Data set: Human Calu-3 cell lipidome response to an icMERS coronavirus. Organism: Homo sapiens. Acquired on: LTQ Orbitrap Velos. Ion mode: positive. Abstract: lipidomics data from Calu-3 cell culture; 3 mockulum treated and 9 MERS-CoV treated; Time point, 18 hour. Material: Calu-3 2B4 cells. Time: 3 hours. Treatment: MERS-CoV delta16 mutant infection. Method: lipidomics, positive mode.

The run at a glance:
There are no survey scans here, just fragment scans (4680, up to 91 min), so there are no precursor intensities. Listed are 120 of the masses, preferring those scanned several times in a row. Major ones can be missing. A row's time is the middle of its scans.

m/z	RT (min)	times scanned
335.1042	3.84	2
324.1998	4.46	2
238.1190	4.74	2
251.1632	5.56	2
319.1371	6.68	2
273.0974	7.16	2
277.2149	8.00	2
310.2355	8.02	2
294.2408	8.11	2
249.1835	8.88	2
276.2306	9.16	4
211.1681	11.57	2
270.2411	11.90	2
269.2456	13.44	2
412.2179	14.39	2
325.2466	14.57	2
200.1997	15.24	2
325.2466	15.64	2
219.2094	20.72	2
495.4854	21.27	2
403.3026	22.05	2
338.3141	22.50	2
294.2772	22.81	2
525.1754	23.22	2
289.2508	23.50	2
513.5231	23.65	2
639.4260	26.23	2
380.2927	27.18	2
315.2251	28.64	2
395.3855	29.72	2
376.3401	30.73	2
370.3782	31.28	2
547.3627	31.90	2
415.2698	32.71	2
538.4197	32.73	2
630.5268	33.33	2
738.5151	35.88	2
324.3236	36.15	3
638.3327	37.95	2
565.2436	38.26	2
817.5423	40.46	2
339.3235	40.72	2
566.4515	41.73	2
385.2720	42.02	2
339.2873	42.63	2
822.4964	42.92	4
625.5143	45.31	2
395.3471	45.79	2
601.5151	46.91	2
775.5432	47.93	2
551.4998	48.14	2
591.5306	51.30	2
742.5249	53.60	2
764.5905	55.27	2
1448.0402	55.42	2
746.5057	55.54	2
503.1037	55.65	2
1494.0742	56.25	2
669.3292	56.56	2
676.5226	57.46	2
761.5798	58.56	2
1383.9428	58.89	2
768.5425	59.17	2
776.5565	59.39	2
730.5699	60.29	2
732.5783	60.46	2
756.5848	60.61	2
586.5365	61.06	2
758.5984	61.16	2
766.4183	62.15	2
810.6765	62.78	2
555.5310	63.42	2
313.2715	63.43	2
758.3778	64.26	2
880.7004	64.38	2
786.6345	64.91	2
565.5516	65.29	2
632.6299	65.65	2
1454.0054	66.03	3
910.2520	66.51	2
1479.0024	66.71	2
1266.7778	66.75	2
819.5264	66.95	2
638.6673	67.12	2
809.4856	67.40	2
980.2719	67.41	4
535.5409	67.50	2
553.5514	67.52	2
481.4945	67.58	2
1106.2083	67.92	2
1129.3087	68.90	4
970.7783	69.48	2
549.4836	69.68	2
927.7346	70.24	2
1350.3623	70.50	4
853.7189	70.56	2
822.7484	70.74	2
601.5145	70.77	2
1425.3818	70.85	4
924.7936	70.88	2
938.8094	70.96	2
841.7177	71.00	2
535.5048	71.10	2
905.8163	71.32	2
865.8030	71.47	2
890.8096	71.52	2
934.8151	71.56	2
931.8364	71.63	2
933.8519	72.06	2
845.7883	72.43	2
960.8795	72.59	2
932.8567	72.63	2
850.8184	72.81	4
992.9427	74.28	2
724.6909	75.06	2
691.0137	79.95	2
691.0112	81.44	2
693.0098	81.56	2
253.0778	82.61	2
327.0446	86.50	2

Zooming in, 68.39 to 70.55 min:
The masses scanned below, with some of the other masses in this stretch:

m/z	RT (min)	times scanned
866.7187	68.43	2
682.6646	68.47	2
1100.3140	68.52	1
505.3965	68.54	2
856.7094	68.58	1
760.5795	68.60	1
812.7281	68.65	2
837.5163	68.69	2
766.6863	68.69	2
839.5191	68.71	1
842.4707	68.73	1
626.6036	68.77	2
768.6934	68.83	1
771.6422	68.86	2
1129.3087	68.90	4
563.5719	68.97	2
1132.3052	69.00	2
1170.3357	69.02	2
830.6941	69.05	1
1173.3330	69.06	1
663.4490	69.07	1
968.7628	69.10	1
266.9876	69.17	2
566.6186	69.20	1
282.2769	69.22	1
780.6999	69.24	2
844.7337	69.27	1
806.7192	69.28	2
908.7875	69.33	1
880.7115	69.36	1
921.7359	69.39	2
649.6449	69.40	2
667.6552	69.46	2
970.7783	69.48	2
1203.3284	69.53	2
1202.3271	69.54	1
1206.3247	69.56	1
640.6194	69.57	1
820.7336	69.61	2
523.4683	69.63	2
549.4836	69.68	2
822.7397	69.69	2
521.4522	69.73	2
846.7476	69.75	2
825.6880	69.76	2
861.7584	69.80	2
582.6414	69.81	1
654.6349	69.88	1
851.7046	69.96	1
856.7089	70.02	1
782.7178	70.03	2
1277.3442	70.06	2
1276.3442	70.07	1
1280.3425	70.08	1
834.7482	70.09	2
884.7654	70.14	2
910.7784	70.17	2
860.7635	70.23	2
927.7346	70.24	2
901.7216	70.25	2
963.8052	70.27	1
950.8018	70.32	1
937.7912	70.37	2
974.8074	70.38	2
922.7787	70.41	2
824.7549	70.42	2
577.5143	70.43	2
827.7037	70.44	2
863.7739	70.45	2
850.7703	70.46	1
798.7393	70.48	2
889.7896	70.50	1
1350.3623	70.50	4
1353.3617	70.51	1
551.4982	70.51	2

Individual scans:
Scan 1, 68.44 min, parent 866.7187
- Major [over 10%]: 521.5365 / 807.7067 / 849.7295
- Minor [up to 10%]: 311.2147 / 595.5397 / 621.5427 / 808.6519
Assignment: Best ion formula, uncertain: C55H96NO6+.

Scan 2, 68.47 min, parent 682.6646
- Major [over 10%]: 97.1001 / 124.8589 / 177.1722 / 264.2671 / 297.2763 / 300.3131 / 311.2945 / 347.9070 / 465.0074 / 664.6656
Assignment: Best ion formula, uncertain: C43H88NO4+. This scan alone may not settle the call.

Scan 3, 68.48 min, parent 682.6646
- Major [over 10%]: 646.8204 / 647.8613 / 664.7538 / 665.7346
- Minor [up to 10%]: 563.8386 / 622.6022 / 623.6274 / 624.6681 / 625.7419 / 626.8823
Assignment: Reads as inorganic or metal-containing ion.

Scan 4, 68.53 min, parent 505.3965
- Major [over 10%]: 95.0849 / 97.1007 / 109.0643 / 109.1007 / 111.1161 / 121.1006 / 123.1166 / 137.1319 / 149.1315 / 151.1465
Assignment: Best ion formula, uncertain: C30H53N2O4+. This scan alone may not settle the call.

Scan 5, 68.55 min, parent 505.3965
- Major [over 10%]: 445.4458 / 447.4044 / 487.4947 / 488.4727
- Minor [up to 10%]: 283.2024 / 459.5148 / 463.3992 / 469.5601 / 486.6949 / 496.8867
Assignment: Best ion formula, uncertain: C30H53N2O4+. This scan alone may not settle the call.

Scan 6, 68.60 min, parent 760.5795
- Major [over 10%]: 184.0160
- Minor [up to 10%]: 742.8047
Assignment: Tentatively the lipid PC 34:1 (C42H82NO8P, [M+H]+). This scan alone may not settle the call.

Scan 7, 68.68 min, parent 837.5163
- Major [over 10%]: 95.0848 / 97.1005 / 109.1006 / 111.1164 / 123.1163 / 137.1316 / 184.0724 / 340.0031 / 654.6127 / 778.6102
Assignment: Low-mass fragments fit 123.1163 C9H15+, 111.1164 C8H15+, 109.1006 C8H13+, 97.1005 C7H13+, 95.0848 C7H11+.

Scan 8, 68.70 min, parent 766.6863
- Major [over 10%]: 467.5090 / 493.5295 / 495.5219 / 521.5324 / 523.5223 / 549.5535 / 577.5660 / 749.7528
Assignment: Ion formula C47H92NO6+; adduct and structure open. This scan alone may not settle the call.

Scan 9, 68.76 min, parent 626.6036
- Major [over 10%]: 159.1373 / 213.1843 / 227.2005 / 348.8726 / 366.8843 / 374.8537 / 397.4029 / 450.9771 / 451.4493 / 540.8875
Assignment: Best ion formula, uncertain: C39H80NO4+. This scan alone may not settle the call.

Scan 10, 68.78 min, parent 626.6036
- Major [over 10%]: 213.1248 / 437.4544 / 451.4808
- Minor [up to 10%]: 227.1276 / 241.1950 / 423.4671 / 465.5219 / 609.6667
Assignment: Best ion formula, uncertain: C39H80NO4+. This scan alone may not settle the call. Much of the strong signal is not assigned to this ion.

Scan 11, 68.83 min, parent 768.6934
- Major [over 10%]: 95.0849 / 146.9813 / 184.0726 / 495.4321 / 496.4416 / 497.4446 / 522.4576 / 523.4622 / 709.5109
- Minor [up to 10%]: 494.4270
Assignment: Low-mass fragments fit 95.0849 C7H11+.

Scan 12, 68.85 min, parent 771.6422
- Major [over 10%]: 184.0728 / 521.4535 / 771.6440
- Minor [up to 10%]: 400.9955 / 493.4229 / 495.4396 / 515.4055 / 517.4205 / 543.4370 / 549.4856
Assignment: No annotation.

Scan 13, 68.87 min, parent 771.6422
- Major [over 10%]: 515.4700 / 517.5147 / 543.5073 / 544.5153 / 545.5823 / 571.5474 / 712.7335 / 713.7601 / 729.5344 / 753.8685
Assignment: Ion formula C47H88NaO6+; adduct and structure open. This scan alone may not settle the call.

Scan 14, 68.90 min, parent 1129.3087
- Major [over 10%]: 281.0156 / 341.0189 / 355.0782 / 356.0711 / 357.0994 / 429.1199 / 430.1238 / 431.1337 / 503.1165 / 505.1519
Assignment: Reads as siloxane background ion. This scan alone may not settle the call.

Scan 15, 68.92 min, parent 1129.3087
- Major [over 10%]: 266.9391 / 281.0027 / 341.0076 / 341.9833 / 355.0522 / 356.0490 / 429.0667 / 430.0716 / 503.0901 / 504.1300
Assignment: Reads as siloxane background ion. This scan alone may not settle the call.

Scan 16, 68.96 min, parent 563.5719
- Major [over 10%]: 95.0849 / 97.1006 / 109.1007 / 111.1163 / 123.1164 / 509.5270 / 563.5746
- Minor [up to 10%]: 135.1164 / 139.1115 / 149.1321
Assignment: Best ion formula, uncertain: C38H75O2+. This scan alone may not settle the call.

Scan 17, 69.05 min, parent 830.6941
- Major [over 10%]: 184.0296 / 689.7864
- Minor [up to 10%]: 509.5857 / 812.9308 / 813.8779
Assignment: Tentatively the lipid PC O-40:1 (C48H96NO7P, [M+H]+). This scan alone may not settle the call.

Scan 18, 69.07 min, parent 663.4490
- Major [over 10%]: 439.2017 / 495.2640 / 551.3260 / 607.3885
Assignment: Assigned product ions: 607.3885 C38H56O4P+, 551.3260 C34H48O4P+, 495.2640 C30H40O4P+, 439.2017 C26H32O4P+. Likely Tris(2,4-di-tert-butylphenyl)phosphate, CC(C)(C)c1ccc(OP(=O)(Oc2ccc(C(C)(C)C)cc2C(C)(C)C)Oc2ccc(C(C)(C)C)cc2C(C)(C)C)c(C(C)(C)C)c1 or a close isomer (C42H63O4P, [M+H]+). Likely class: Organic phosphoric acids and derivatives.
Chance of each structure for C42H63O4P [M+H]+:
Tris(2,4-di-tert-butylphenyl)phosphate, CC(C)(C)c1ccc(OP(=O)(Oc2ccc(C(C)(C)C)cc2C(C)(C)C)Oc2ccc(C(C)(C)C)cc2C(C)(C)C)c(C(C)(C)C)c1 40%
tris(3,5-ditert-butylphenyl) phosphate, CC(C)(C)c1cc(OP(=O)(Oc2cc(C(C)(C)C)cc(C(C)(C)C)c2)Oc2cc(C(C)(C)C)cc(C(C)(C)C)c2)cc(C(C)(C)C)c1 4%
something else 56%

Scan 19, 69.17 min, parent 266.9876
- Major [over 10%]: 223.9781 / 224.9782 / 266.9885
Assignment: Reads as inorganic or metal-containing ion.

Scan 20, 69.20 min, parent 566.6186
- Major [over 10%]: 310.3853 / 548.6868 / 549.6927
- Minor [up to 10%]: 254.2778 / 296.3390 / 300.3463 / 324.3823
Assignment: Reads as inorganic or metal-containing ion. This scan alone may not settle the call.

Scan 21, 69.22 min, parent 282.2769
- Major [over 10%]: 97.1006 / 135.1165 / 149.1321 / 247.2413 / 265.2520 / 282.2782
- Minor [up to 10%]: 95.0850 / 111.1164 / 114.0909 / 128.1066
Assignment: Fragments: 265.2520 C18H33O+, 247.2413 C18H31+, 149.1321 C11H17+, 135.1165 C10H15+, 111.1164 C8H15+, 97.1006 C7H13+. Tentatively the lipid FA 18:1 amide (C18H35NO, [M+H]+).

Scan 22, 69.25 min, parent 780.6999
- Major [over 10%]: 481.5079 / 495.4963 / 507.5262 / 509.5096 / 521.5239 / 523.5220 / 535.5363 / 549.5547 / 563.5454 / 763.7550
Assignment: Best ion formula, uncertain: C48H94NO6+. This scan alone may not settle the call.

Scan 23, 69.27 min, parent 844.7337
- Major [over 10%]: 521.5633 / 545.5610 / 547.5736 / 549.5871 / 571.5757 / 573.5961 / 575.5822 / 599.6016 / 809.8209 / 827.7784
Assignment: Assigned product ions: 573.5961 C40H77O+, 521.5633 C36H73O+. Best ion formula, uncertain: C53H98NO6+.

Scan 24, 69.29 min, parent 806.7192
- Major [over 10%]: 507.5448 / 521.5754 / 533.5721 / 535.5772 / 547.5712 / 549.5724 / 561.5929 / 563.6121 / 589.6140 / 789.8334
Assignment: Ion formula C50H96NO6+; adduct and structure open. This scan alone may not settle the call.

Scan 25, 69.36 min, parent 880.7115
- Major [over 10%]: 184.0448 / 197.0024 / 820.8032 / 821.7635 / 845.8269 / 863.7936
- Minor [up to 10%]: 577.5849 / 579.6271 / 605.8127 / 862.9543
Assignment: Best ion formula, uncertain: C52H99NO7P+. This scan alone may not settle the call. Much of the strong signal is not assigned to this ion.

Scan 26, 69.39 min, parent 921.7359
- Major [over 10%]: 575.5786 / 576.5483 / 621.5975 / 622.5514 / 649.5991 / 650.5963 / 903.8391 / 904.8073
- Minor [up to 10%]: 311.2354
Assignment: Best ion formula, uncertain: C54H102N2O7P+. Another ion of the same compound would help confirm this.

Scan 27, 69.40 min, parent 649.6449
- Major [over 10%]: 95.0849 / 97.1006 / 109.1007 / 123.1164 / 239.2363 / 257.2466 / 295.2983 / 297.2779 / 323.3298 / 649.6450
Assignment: Best ion formula, uncertain: C43H85O3+. Another ion of the same compound would help confirm this.

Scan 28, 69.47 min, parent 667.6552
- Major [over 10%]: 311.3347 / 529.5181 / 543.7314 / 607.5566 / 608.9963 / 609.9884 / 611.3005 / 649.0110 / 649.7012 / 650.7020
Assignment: Best ion formula, uncertain: C43H87O4+. This scan alone may not settle the call.

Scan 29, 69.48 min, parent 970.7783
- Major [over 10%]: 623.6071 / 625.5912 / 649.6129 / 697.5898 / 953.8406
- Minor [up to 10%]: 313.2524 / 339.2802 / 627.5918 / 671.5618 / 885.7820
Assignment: Best ion formula, uncertain: C63H104NO6+.

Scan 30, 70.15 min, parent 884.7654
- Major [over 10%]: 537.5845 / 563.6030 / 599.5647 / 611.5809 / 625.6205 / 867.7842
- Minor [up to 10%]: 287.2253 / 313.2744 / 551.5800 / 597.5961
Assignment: Best ion formula, uncertain: C56H102NO6+.

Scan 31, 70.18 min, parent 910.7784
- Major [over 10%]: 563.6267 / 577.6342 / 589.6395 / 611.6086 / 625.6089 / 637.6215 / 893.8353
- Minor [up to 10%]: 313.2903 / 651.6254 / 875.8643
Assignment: Best ion formula, uncertain: C58H104NO6+. This scan alone may not settle the call.

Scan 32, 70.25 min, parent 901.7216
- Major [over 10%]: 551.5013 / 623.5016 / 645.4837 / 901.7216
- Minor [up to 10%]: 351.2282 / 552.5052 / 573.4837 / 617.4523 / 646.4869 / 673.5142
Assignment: Fragments: 673.5142 C43H70NaO4+, 645.4837 C41H66NaO4+, 617.4523 C39H62NaO4+, 351.2282 C22H32NaO2+. Best ion formula, uncertain: C57H98NaO6+.

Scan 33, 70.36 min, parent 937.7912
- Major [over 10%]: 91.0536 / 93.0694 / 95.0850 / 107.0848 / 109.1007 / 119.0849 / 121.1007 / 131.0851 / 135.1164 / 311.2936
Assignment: Best ion formula, uncertain: C59H105N2O6+. Another ion of the same compound would help confirm this.

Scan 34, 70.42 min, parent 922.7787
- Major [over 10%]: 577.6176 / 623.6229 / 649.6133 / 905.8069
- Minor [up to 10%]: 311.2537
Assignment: Best ion formula, uncertain: C59H104NO6+.

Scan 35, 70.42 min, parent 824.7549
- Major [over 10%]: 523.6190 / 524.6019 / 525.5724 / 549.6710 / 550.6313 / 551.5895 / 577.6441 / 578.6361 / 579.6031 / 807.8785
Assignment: Best ion formula, uncertain: C51H100NO6+. The selected precursor is its M+2 isotope peak.

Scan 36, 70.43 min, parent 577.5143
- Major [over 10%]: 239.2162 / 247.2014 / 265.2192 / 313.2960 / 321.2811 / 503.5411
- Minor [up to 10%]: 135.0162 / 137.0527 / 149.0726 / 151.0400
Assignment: Best ion formula, uncertain: C37H69O4+. This scan alone may not settle the call.

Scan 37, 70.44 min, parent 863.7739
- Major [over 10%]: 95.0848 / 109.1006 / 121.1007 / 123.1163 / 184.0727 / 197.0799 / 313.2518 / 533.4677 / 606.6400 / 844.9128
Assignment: Low-mass fragments fit 123.1163 C9H15+, 121.1007 C9H13+, 109.1006 C8H13+, 95.0848 C7H11+.

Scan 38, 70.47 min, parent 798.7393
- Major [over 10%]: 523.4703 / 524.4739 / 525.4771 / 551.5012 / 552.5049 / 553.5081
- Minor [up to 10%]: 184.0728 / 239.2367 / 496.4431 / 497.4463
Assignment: Best ion formula, uncertain: C49H98NO6+. The selected precursor is its M+2 isotope peak.

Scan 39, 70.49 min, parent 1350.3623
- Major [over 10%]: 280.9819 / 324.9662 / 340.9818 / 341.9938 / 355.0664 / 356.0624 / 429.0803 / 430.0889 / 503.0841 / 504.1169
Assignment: Reads as siloxane background ion. This scan alone may not settle the call.

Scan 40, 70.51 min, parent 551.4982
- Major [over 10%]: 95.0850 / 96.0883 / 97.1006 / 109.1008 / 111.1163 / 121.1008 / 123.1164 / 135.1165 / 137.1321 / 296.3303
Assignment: Best ion formula, uncertain: C35H67O4+. This scan alone may not settle the call.

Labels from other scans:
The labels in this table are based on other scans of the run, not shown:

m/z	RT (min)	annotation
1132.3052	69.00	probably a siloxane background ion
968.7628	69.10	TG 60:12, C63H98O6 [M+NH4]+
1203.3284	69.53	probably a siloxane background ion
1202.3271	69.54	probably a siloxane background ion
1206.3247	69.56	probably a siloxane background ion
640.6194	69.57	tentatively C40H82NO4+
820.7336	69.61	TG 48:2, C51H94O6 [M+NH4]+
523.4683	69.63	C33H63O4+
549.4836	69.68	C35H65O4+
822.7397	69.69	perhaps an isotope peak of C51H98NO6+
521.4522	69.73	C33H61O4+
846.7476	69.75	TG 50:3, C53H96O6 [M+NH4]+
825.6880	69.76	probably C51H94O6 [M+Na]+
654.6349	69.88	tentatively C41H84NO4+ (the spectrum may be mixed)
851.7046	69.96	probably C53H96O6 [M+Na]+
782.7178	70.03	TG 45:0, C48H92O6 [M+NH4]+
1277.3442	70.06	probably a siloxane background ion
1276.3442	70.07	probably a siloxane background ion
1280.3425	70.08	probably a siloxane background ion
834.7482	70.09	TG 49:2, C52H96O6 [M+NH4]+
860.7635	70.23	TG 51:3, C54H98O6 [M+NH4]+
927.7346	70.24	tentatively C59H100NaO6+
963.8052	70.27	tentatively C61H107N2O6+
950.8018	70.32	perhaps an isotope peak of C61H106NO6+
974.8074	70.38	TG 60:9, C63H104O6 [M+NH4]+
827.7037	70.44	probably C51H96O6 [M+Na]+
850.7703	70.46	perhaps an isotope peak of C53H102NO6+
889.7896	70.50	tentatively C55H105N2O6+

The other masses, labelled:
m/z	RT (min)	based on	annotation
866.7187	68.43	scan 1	tentatively C55H96NO6+
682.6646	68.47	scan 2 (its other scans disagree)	tentatively C43H88NO4+
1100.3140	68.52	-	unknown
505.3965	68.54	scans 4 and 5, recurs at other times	tentatively C30H53N2O4+ (perhaps background, or a peak's tail)
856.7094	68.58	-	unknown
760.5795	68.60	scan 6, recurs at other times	tentatively PC 34:1, C42H82NO8P [M+H]+ (perhaps background, or a peak's tail)
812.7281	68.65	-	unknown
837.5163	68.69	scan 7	unknown
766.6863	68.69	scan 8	probably C47H92NO6+
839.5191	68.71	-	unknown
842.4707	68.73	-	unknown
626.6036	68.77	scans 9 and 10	tentatively C39H80NO4+
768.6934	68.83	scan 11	unknown
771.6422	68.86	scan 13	probably C47H88NaO6+
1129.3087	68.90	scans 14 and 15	probably a siloxane background ion
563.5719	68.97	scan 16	tentatively C38H75O2+
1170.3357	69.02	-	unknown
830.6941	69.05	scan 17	tentatively PC O-40:1, C48H96NO7P [M+H]+
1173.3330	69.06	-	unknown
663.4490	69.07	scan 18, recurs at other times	likely Tris(2,4-di-tert-butylphenyl)phosphate or an isomer, C42H63O4P [M+H]+, usually a lab contaminant (perhaps background, or a peak's tail)
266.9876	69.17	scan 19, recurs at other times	probably an inorganic or metal-containing ion (perhaps background, or a peak's tail)
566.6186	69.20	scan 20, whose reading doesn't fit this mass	unknown
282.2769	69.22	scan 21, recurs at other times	tentatively FA 18:1 amide, C18H35NO [M+H]+, usually a lab contaminant (perhaps background, or a peak's tail)
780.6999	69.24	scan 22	tentatively C48H94NO6+
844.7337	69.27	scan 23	tentatively C53H98NO6+
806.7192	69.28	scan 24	probably C50H96NO6+
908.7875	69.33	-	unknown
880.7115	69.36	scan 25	tentatively C52H99NO7P+ (the spectrum may be mixed)
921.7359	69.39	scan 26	tentatively C54H102N2O7P+
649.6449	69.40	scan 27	tentatively C43H85O3+
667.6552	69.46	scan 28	tentatively C43H87O4+
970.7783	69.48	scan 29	tentatively C63H104NO6+
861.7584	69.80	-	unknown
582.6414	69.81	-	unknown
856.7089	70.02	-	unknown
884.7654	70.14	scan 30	tentatively C56H102NO6+
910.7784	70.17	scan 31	tentatively C58H104NO6+
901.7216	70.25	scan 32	tentatively C57H98NaO6+
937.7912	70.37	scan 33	tentatively C59H105N2O6+
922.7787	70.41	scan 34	tentatively C59H104NO6+
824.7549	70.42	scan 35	perhaps an isotope peak of C51H100NO6+
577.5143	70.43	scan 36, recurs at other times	tentatively C37H69O4+ (perhaps background, or a peak's tail)
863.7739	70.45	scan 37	unknown
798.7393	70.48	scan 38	perhaps an isotope peak of C49H98NO6+
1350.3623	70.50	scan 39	probably a siloxane background ion
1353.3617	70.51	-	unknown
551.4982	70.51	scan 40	tentatively C35H67O4+